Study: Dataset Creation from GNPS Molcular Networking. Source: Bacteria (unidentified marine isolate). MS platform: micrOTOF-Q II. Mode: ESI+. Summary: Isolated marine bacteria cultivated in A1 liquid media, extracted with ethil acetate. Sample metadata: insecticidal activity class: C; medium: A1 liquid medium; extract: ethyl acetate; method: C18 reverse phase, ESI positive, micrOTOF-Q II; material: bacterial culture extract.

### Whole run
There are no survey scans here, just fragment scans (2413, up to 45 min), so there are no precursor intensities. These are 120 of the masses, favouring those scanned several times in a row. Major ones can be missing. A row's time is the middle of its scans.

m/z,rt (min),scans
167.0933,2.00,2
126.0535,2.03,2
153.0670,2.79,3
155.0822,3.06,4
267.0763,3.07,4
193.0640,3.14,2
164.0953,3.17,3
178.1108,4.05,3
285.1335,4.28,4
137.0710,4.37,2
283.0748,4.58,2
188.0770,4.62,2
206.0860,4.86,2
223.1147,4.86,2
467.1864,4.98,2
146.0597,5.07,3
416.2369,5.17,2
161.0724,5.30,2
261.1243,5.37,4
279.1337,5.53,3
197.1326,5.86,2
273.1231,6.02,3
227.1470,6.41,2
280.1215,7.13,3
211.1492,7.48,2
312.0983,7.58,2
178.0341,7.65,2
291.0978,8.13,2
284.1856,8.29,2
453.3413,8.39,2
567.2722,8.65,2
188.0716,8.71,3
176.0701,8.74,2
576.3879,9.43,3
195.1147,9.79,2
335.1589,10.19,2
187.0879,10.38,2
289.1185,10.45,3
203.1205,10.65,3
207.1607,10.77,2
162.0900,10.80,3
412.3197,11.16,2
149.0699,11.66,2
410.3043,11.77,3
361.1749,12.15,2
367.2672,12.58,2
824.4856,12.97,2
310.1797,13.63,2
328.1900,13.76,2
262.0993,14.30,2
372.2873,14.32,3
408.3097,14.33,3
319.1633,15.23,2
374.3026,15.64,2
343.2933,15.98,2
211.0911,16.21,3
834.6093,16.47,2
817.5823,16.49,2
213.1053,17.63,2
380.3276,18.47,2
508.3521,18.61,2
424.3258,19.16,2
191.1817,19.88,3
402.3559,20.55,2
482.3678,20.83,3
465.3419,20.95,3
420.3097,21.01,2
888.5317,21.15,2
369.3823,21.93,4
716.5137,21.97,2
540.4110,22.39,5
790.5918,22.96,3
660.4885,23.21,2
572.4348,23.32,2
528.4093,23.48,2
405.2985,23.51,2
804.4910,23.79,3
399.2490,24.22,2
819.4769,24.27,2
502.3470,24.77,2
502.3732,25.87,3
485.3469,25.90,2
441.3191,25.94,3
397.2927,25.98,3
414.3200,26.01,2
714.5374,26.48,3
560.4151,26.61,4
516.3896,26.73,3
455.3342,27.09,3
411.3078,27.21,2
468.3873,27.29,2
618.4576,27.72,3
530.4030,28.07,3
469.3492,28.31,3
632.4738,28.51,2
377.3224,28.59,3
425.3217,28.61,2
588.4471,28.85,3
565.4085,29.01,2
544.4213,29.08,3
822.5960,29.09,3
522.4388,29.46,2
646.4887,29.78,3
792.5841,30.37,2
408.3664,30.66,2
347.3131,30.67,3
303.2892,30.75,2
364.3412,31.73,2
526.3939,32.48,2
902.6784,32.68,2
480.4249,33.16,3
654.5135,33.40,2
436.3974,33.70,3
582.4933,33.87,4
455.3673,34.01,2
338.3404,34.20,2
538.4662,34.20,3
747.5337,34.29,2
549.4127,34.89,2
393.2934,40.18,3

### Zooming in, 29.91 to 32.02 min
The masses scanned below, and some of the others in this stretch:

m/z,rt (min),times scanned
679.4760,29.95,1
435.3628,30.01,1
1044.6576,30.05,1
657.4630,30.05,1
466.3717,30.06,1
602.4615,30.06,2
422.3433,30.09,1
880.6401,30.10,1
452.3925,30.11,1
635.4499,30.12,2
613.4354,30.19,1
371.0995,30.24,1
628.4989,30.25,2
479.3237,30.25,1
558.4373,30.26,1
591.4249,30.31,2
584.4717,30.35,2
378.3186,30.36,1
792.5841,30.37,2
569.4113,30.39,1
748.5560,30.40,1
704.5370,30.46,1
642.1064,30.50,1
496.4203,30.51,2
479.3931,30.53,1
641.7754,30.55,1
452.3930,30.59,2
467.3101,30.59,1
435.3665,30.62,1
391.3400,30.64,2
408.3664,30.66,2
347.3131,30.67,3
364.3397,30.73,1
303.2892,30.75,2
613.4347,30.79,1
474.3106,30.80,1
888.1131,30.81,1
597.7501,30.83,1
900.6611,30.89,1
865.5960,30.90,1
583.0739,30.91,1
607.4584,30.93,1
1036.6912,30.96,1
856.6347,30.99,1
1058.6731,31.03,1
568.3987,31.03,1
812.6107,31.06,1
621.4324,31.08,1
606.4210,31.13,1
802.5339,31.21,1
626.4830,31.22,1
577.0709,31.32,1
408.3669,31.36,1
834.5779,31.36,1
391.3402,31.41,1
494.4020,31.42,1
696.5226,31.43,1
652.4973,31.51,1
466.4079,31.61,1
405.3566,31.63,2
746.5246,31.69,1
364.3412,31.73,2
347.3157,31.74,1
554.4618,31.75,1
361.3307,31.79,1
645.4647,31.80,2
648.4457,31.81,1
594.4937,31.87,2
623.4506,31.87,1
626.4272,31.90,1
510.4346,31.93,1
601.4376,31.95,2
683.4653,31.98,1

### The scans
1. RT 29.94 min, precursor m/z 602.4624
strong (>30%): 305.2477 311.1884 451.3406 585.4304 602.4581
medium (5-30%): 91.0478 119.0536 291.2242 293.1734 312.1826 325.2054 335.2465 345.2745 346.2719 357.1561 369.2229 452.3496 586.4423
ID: Best ion formula, uncertain: C33H64NO8+. Estimated probability 0.65.
Annotated peaks:
- m/z 293.1734 C17H25O4+
- m/z 305.2477 C20H33O2+
- m/z 312.1826 C16H26NO5+
- m/z 585.4304 C33H61O8+
- m/z 602.4581 precursor

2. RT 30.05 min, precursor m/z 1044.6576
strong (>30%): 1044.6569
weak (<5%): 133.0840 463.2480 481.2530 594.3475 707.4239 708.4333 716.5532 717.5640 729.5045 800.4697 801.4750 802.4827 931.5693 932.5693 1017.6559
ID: Surfactin B, CC(C)CCCCCCCCC1CC(=O)NC(CCC(=O)O)C(=O)NC(CC(C)C)C(=O)NC(CC(C)C)C(=O)NC(C(C)C)C(=O)NC(CC(=O)O)C(=O)NC(CC(C)C)C(=O)NC(CC(C)C)C(=O)O1 or a close isomer (C52H91N7O13, [M+Na]+). Estimated probability 0.97. Likely class: Peptidomimetics.
Candidates for C52H91N7O13 [M+Na]+, with the chance of each:
- Surfactin B, CC(C)CCCCCCCCC1CC(=O)NC(CCC(=O)O)C(=O)NC(CC(C)C)C(=O)NC(CC(C)C)C(=O)NC(C(C)C)C(=O)NC(CC(=O)O)C(=O)NC(CC(C)C)C(=O)NC(CC(C)C)C(=O)O1 22%
- CCC(C)CCCCCCCC1CC(=O)NC(CCC(=O)O)C(=O)NC(CC(C)C)C(=O)NC(CC(C)C)C(=O)NC(C(C)C)C(=O)NC(CC(=O)O)C(=O)NC(CC(C)C)C(=O)NC(CC(C)C)C(=O)O1 13%
- Surfactin, CCCCCCCCCCCC1CC(=O)NC(CCC(=O)O)C(=O)NC(CC(C)C)C(=O)NC(CC(C)C)C(=O)NC(C(C)C)C(=O)NC(CC(=O)O)C(=O)NC(CC(C)C)C(=O)NC(CC(C)C)C(=O)O1 12%
- CCC(C)C1NC(=O)C(CC(C)C)NC(=O)C(CC(=O)O)NC(=O)C(C(C)C)NC(=O)C(CC(C)C)NC(=O)C(CC(C)C)NC(=O)C(CCC(=O)O)NC(=O)CC(CCCCCCCCC(C)C)OC1=O 9%
- something else 44%

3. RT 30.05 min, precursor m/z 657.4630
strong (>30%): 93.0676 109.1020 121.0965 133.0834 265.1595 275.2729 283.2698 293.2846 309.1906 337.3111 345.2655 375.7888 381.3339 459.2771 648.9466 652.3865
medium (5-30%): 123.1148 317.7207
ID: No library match. No confident formula. Low-mass fragments fit 109.1020 C8H13+.

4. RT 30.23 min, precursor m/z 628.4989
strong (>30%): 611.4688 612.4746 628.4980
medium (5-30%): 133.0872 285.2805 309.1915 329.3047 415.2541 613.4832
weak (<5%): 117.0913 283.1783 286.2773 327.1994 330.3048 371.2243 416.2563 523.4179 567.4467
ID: [M+NH4]+ of C32H66O10; a weak lead is CCCCCCCCCCCCCCOCCOCCOCCOCCOCCOCCOCCOCCOCCO or something close to it. Estimated probability 0.53. Likely class: Organooxygen compounds.
Annotated peaks:
- m/z 285.2805 C18H37O2+
- m/z 309.1915 C14H29O7+
- m/z 329.3047 C20H41O3+
- m/z 415.2541 C18H39O10+
- m/z 567.4467 C30H63O9+
- m/z 611.4688 C32H67O10+
- m/z 628.4980 precursor

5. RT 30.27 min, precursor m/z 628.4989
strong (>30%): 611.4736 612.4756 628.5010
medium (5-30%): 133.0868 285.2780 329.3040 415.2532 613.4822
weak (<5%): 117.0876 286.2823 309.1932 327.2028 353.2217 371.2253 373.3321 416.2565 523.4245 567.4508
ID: [M+NH4]+ of C32H66O10; a weak lead is CCCCCCCCCCCCCCOCCOCCOCCOCCOCCOCCOCCOCCOCCO or something close to it. Estimated probability 0.53. Likely class: Organooxygen compounds.
Annotated peaks:
- m/z 133.0868 C6H13O3+
- m/z 285.2780 C18H37O2+
- m/z 329.3040 C20H41O3+
- m/z 415.2532 C18H39O10+
- m/z 611.4736 C32H67O10+
- m/z 628.5010 precursor

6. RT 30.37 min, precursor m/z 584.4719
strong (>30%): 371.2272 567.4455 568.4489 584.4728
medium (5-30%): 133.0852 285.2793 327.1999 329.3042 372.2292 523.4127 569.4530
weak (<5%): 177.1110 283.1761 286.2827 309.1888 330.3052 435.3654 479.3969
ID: [M+NH4]+ of C30H62O9; a weak lead is CCCCCCCCCCCCCCOCCOCCOCCOCCOCCOCCOCCOCCO or something close to it. Estimated probability 0.56.
Annotated peaks:
- m/z 133.0852 C6H13O3+
- m/z 285.2793 C18H37O2+
- m/z 327.1999 C14H31O8+
- m/z 371.2272 C16H35O9+
- m/z 523.4127 C28H59O8+
- m/z 567.4455 C30H63O9+
- m/z 584.4728 precursor

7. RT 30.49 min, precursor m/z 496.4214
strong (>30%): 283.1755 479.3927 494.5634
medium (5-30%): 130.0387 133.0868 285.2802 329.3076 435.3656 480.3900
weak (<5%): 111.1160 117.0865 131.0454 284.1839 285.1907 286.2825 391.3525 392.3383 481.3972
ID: Ion C26H58NO7+, likely [M+NH4]+ of C26H54O7; structure open. Estimated probability 0.75. Likely class: Organooxygen compounds.
Candidates for C26H54O7 [M+NH4]+, with the chance of each:
- 3,6,9,12,15,18-Hexaoxadotriacontan-1-ol, CCCCCCCCCCCCCCOCCOCCOCCOCCOCCOCCO 48%
- something else 52%
Annotated peaks:
- m/z 283.1755 C12H27O7+
- m/z 435.3656 C24H51O6+
- m/z 479.3927 C26H55O7+
- m/z 480.3900 C25H54NO7+

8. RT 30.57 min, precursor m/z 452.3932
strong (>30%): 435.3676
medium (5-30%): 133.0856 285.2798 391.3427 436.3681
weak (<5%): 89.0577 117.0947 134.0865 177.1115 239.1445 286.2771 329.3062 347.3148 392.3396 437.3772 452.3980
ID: [M+NH4]+ of C24H50O6; a weak lead is CCCCCCCCCCCCCCOCCOCCOCCOCCOCCO or something close to it. Estimated probability 0.65. Likely class: Organooxygen compounds.
Annotated peaks:
- m/z 391.3427 C22H47O5+
- m/z 435.3676 C24H51O6+

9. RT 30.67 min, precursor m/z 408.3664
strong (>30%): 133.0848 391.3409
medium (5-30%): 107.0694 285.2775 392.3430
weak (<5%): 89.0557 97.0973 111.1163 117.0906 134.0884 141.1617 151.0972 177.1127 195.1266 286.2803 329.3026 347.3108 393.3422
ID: [M+NH4]+ of C22H46O5; a weak lead is 2-[2-[2-(2-tetradecoxyethoxy)ethoxy]ethoxy]ethanol, CCCCCCCCCCCCCCOCCOCCOCCOCCO or something close to it. Estimated probability 0.61. Likely class: Organooxygen compounds.
Annotated peaks:
- m/z 107.0694 C4H11O3+
- m/z 391.3409 C22H47O5+

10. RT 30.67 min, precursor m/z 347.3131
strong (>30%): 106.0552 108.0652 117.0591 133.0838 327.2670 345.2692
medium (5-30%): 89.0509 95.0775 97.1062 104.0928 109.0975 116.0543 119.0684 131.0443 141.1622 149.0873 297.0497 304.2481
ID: Best ion formula, uncertain: C20H43O4+. Another ion of the same compound would help confirm this. Much of the strong signal is not assigned to this ion.

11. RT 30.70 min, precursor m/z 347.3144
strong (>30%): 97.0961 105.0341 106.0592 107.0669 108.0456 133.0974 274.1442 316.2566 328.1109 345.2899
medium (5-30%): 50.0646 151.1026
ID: Ion formula C20H43O4+; adduct and structure open. Another ion of the same compound would help confirm this. Much of the strong signal is not assigned to this ion.

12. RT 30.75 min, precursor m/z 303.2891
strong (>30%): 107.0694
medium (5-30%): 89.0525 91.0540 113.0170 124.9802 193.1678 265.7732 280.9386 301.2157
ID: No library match. Candidate ion formulas, none certain: C18H39O3+ 0.10. Low-mass fragments fit 107.0694 C4H11O3+.

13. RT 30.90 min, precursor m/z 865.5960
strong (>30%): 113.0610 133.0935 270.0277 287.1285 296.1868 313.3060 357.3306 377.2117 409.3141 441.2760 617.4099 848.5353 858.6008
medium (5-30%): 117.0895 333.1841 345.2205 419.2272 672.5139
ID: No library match. No confident formula. Low-mass fragments fit 113.0610 C6H9O2+.

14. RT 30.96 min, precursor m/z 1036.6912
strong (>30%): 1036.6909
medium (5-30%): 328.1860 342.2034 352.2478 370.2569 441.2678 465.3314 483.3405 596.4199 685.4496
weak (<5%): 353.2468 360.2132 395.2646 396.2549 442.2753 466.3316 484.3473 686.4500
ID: [M+H]+ of C53H93N7O13; a weak lead is Pumilacidin B, CC(C)CCCCCCCCCC1CC(=O)NC(CCC(=O)O)C(=O)NC(CC(C)C)C(=O)NC(CC(C)C)C(=O)NC(CC(C)C)C(=O)NC(CC(=O)O)C(=O)NC(CC(C)C)C(=O)NC(C(C)C)C(=O)O1 or something close to it. Estimated probability 0.51.

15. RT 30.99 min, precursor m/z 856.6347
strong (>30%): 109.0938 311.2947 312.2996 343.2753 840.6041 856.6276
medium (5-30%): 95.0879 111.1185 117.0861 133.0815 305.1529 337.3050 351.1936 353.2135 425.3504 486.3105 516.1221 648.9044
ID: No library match. No confident formula.

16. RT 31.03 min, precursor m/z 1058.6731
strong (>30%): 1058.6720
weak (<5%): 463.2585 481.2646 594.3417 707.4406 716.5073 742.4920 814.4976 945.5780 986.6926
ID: Appears at about the same time as scan 14, and the two masses fit one molecule, C53H93N7O13, as [M+H]+ there and [M+Na]+ here. The ion is then C53H93N7NaO13+.

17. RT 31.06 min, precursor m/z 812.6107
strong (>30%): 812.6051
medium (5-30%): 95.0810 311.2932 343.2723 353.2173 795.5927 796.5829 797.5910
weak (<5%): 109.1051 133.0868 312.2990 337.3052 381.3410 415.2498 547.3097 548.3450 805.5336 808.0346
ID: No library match. No confident formula.

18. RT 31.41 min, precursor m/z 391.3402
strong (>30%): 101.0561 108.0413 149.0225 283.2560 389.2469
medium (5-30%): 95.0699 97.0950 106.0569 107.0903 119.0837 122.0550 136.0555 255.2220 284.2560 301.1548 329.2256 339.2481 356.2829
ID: Best ion formula, uncertain: C22H47O5+. Another ion of the same compound would help confirm this. Much of the strong signal is not assigned to this ion.

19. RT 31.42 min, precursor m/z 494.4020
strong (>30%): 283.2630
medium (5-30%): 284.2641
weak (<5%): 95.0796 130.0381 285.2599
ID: Ion formula C26H56NO7+; adduct and structure open. A better scan would help confirm this. Much of the strong signal is not assigned to this ion.

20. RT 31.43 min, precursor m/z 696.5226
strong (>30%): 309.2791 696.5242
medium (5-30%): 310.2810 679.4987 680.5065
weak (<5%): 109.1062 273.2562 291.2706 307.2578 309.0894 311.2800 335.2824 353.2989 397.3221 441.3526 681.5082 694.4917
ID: [M+NH4]+ of C36H70O11; a weak lead is CCCCCCCCC=CCCCCCCCC(=O)OCCOCCOCCOCCOCCOCCOCCOCCOCCO or something close to it. Estimated probability 0.57. Likely class: Fatty Acyls.
Annotated peaks:
- m/z 309.2791 C20H37O2+
- m/z 679.4987 C36H71O11+
- m/z 696.5242 precursor

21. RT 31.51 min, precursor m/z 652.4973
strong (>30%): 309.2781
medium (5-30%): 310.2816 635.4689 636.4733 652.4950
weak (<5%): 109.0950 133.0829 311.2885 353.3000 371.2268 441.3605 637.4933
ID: [M+NH4]+ of C34H66O10; a weak lead is CCCCCCCCC=CCCCCCCCC(=O)OCCOCCOCCOCCOCCOCCOCCOCCO or something close to it. Estimated probability 0.61. Likely class: Fatty Acyls.
Annotated peaks:
- m/z 309.2781 C20H37O2+
- m/z 635.4689 C34H67O10+
- m/z 652.4950 precursor

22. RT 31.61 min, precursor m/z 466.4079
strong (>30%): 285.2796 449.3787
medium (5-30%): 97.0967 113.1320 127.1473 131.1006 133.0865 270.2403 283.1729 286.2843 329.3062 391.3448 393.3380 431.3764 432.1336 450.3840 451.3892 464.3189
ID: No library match. No confident formula. Losses from the precursor: NH3 to 449.3787. Low-mass fragments fit 127.1473 C9H19+, 113.1320 C8H17+.

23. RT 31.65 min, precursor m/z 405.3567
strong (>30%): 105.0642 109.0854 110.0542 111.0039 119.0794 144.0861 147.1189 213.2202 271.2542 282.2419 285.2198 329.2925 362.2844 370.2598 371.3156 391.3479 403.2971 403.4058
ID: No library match. No confident formula. Low-mass fragments fit 119.0794 C4H11N2O2+.

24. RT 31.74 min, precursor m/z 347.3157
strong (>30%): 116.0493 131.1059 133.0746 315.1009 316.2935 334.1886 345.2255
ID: Ion formula C20H43O4+; adduct and structure open. Another ion of the same compound would help confirm this.

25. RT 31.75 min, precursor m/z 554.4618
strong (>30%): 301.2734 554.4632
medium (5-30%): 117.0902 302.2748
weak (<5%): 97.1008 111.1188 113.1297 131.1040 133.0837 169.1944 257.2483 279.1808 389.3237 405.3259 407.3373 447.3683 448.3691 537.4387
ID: Ion C29H64NO8+, likely [M+NH4]+ of C29H60O8; structure open. Estimated probability 0.74.
Annotated peaks:
- m/z 117.0902 C6H13O2+
- m/z 257.2483 C16H33O2+
- m/z 279.1808 C13H27O6+
- m/z 301.2734 C18H37O3+
- m/z 407.3373 C22H47O6+
- m/z 537.4387 C29H61O8+
- m/z 554.4632 precursor

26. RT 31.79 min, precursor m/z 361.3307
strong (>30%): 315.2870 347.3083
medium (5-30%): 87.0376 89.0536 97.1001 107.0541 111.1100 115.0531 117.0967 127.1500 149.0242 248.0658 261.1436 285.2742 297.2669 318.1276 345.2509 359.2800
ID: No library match. No confident formula. Losses from the precursor: C2H6O to 315.2870. Low-mass fragments fit 97.1001 C7H13+.

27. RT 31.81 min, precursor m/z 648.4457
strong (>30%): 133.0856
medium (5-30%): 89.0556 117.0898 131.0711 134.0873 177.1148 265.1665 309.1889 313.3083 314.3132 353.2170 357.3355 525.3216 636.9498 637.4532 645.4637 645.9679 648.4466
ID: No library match. Candidate ion formulas, none certain: C37H62NO8+ 0.10.

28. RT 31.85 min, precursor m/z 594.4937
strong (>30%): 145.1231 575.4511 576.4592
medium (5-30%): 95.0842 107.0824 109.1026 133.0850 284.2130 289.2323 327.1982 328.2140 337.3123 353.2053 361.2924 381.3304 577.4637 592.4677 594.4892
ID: Best ion formula, uncertain: C32H68NO8+. A better scan would help confirm this. Estimated probability 0.80.
Annotated peaks:
- m/z 95.0842 C7H11+
- m/z 145.1231 C8H17O2+
- m/z 327.1982 C14H31O8+
- m/z 361.2924 C20H41O5+
- m/z 577.4637 C32H65O8+
- m/z 594.4892 precursor

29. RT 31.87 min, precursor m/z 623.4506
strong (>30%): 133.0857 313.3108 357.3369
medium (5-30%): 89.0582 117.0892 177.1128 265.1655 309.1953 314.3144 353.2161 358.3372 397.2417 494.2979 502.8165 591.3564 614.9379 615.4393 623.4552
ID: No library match. No confident formula. Low-mass fragments fit 89.0582 C4H9O2+.

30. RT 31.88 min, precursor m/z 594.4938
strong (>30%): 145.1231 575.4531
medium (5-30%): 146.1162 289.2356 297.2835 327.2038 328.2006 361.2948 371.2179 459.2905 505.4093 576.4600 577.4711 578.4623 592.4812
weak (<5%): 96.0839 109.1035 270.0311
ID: Best ion formula, uncertain: C32H68NO8+. A better scan would help confirm this. Estimated probability 0.80.
Annotated peaks:
- m/z 145.1231 C8H17O2+
- m/z 146.1162 C7H16NO2+
- m/z 289.2356 C16H33O4+
- m/z 361.2948 C20H41O5+
- m/z 505.4093 C28H57O7+
- m/z 577.4711 C32H65O8+
- m/z 578.4623 C31H64NO8+

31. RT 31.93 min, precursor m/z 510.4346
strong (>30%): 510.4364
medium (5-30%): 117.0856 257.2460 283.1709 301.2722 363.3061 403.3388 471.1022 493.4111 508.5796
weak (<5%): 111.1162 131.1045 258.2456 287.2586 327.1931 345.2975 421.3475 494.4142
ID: Ion C27H60NO7+, likely [M+NH4]+ of C27H56O7; structure open.

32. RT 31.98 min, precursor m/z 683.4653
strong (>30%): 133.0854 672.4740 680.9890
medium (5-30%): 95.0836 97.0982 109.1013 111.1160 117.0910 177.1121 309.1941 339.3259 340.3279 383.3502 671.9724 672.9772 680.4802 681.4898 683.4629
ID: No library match. No confident formula. Low-mass fragments fit 111.1160 C8H15+, 109.1013 C8H13+.

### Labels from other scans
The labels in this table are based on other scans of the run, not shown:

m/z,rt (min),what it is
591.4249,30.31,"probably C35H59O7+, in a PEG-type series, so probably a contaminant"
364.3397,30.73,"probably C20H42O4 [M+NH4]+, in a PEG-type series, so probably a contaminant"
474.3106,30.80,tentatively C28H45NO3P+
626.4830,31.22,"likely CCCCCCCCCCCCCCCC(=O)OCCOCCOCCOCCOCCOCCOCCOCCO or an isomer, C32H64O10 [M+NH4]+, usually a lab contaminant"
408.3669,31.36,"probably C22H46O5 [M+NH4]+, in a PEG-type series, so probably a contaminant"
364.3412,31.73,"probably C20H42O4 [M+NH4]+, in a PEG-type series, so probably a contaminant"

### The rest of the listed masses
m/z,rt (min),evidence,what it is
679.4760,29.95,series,"probably an ethoxylated polymer, one of a series 44.026 Da apart in neutral mass"
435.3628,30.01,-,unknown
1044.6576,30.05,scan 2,"Surfactin B or an isomer, C52H91N7O13 [M+Na]+"
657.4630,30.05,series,"probably an ethoxylated polymer, one of a series 44.026 Da apart in neutral mass"
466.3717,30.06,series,"probably an ethoxylated polymer, one of a series 44.026 Da apart in neutral mass"
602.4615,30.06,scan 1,"tentatively C33H64NO8+, in a PEG-type series, so probably a contaminant"
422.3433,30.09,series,"probably an ethoxylated polymer, one of a series 44.026 Da apart in neutral mass"
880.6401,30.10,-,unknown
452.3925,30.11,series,"probably an ethoxylated polymer, one of a series 44.026 Da apart in neutral mass"
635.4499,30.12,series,"probably an ethoxylated polymer, one of a series 44.026 Da apart in neutral mass"
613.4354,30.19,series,"probably an ethoxylated polymer, one of a series 44.026 Da apart in neutral mass"
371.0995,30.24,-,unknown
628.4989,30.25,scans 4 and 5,"tentatively CCCCCCCCCCCCCCOCCOCCOCCOCCOCCOCCOCCOCCOCCO or an isomer, C32H66O10 [M+NH4]+, usually a lab contaminant"
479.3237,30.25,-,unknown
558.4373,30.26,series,"probably an ethoxylated polymer, one of a series 44.026 Da apart in neutral mass"
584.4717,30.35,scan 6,"tentatively CCCCCCCCCCCCCCOCCOCCOCCOCCOCCOCCOCCOCCO or an isomer, C30H62O9 [M+NH4]+, usually a lab contaminant"
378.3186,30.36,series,"probably an ethoxylated polymer, one of a series 44.026 Da apart in neutral mass"
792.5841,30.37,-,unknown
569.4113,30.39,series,"probably an ethoxylated polymer, one of a series 44.026 Da apart in neutral mass"
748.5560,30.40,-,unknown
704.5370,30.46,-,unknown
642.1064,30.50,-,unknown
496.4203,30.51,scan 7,"probably C26H54O7 [M+NH4]+, in a PEG-type series, so probably a contaminant"
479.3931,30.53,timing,"probably [M+H]+ of the molecule that gives 496.4203 (C26H54O7), in a PEG-type series, so probably a contaminant"
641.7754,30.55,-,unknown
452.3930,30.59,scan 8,"tentatively CCCCCCCCCCCCCCOCCOCCOCCOCCOCCO or an isomer, C24H50O6 [M+NH4]+, usually a lab contaminant"
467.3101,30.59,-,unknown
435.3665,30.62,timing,"probably [M+H]+ of the molecule that gives 452.3930 (tentatively CCCCCCCCCCCCCCOCCOCCOCCOCCOCCO or an isomer), usually a lab contaminant"
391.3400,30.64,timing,"probably [M+H]+ of the molecule that gives 408.3664 (C22H46O5), usually a lab contaminant"
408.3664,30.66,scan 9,"tentatively 2-[2-[2-(2-tetradecoxyethoxy)ethoxy]ethoxy]ethanol or an isomer, C22H46O5 [M+NH4]+, usually a lab contaminant"
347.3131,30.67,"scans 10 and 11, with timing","probably [M+H]+ of the molecule that gives 364.3397 (C20H42O4), in a PEG-type series, so probably a contaminant"
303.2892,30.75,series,"probably an ethoxylated polymer, one of a series 44.026 Da apart in neutral mass"
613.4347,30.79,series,"probably an ethoxylated polymer, one of a series 44.026 Da apart in neutral mass"
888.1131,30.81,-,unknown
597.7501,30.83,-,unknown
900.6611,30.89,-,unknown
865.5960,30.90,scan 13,unknown
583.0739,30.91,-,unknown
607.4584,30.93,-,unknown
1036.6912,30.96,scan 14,"tentatively Pumilacidin B or an isomer, C53H93N7O13 [M+H]+"
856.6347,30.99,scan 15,unknown
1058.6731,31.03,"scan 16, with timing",probably [M+Na]+ of the molecule that gives 1036.6912 (tentatively Pumilacidin B or an isomer)
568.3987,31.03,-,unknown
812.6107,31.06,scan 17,unknown
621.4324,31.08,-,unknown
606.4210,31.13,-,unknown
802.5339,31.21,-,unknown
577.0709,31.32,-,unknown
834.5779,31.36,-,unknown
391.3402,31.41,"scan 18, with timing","probably [M+H]+ of the molecule that gives 408.3669 (C22H46O5), in a PEG-type series, so probably a contaminant"
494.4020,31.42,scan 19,probably C26H56NO7+ (the spectrum may be mixed)
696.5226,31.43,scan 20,"tentatively CCCCCCCCC=CCCCCCCCC(=O)OCCOCCOCCOCCOCCOCCOCCOCCOCCO or an isomer, C36H70O11 [M+NH4]+, usually a lab contaminant"
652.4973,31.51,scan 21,"tentatively CCCCCCCCC=CCCCCCCCC(=O)OCCOCCOCCOCCOCCOCCOCCOCCO or an isomer, C34H66O10 [M+NH4]+, usually a lab contaminant"
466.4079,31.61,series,"probably an ethoxylated polymer, one of a series 44.026 Da apart in neutral mass"
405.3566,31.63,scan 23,unknown
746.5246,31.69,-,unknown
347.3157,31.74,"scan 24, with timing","probably [M+H]+ of the molecule that gives 364.3412 (C20H42O4), in a PEG-type series, so probably a contaminant"
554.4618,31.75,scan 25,"probably C29H60O8 [M+NH4]+, in a PEG-type series, so probably a contaminant"
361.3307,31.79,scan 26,unknown
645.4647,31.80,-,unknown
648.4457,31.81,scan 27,unknown
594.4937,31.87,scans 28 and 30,tentatively C32H68NO8+
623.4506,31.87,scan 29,unknown
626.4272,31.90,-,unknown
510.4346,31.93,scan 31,"probably C27H56O7 [M+NH4]+, in a PEG-type series, so probably a contaminant"
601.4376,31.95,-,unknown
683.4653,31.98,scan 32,unknown

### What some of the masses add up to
- At 30.51 min, 2 masses probably come from one molecule, C26H54O7, in a PEG-type series, so probably a contaminant: 496.4203 [M+NH4]+ and 479.3931 [M+H]+.
- At 30.59 min, 2 masses probably come from one molecule, tentatively CCCCCCCCCCCCCCOCCOCCOCCOCCOCCO or an isomer (C24H50O6), usually a lab contaminant: 452.3930 [M+NH4]+ and 435.3665 [M+H]+.
- At 30.66 min, 2 masses probably come from one molecule, tentatively 2-[2-[2-(2-tetradecoxyethoxy)ethoxy]ethoxy]ethanol or an isomer (C22H46O5), usually a lab contaminant: 408.3664 [M+NH4]+ and 391.3400 [M+H]+.
- At 30.73 min, 2 masses probably come from one molecule, C20H42O4, in a PEG-type series, so probably a contaminant: 364.3397 [M+NH4]+ and 347.3131 [M+H]+.
- At 30.96 min, 2 masses probably come from one molecule, tentatively Pumilacidin B or an isomer (C53H93N7O13): 1036.6912 [M+H]+ and 1058.6731 [M+Na]+.
- At 31.36 min, 2 masses probably come from one molecule, C22H46O5, in a PEG-type series, so probably a contaminant: 408.3669 [M+NH4]+ and 391.3402 [M+H]+.
- At 31.73 min, 2 masses probably come from one molecule, C20H42O4, in a PEG-type series, so probably a contaminant: 364.3412 [M+NH4]+ and 347.3157 [M+H]+.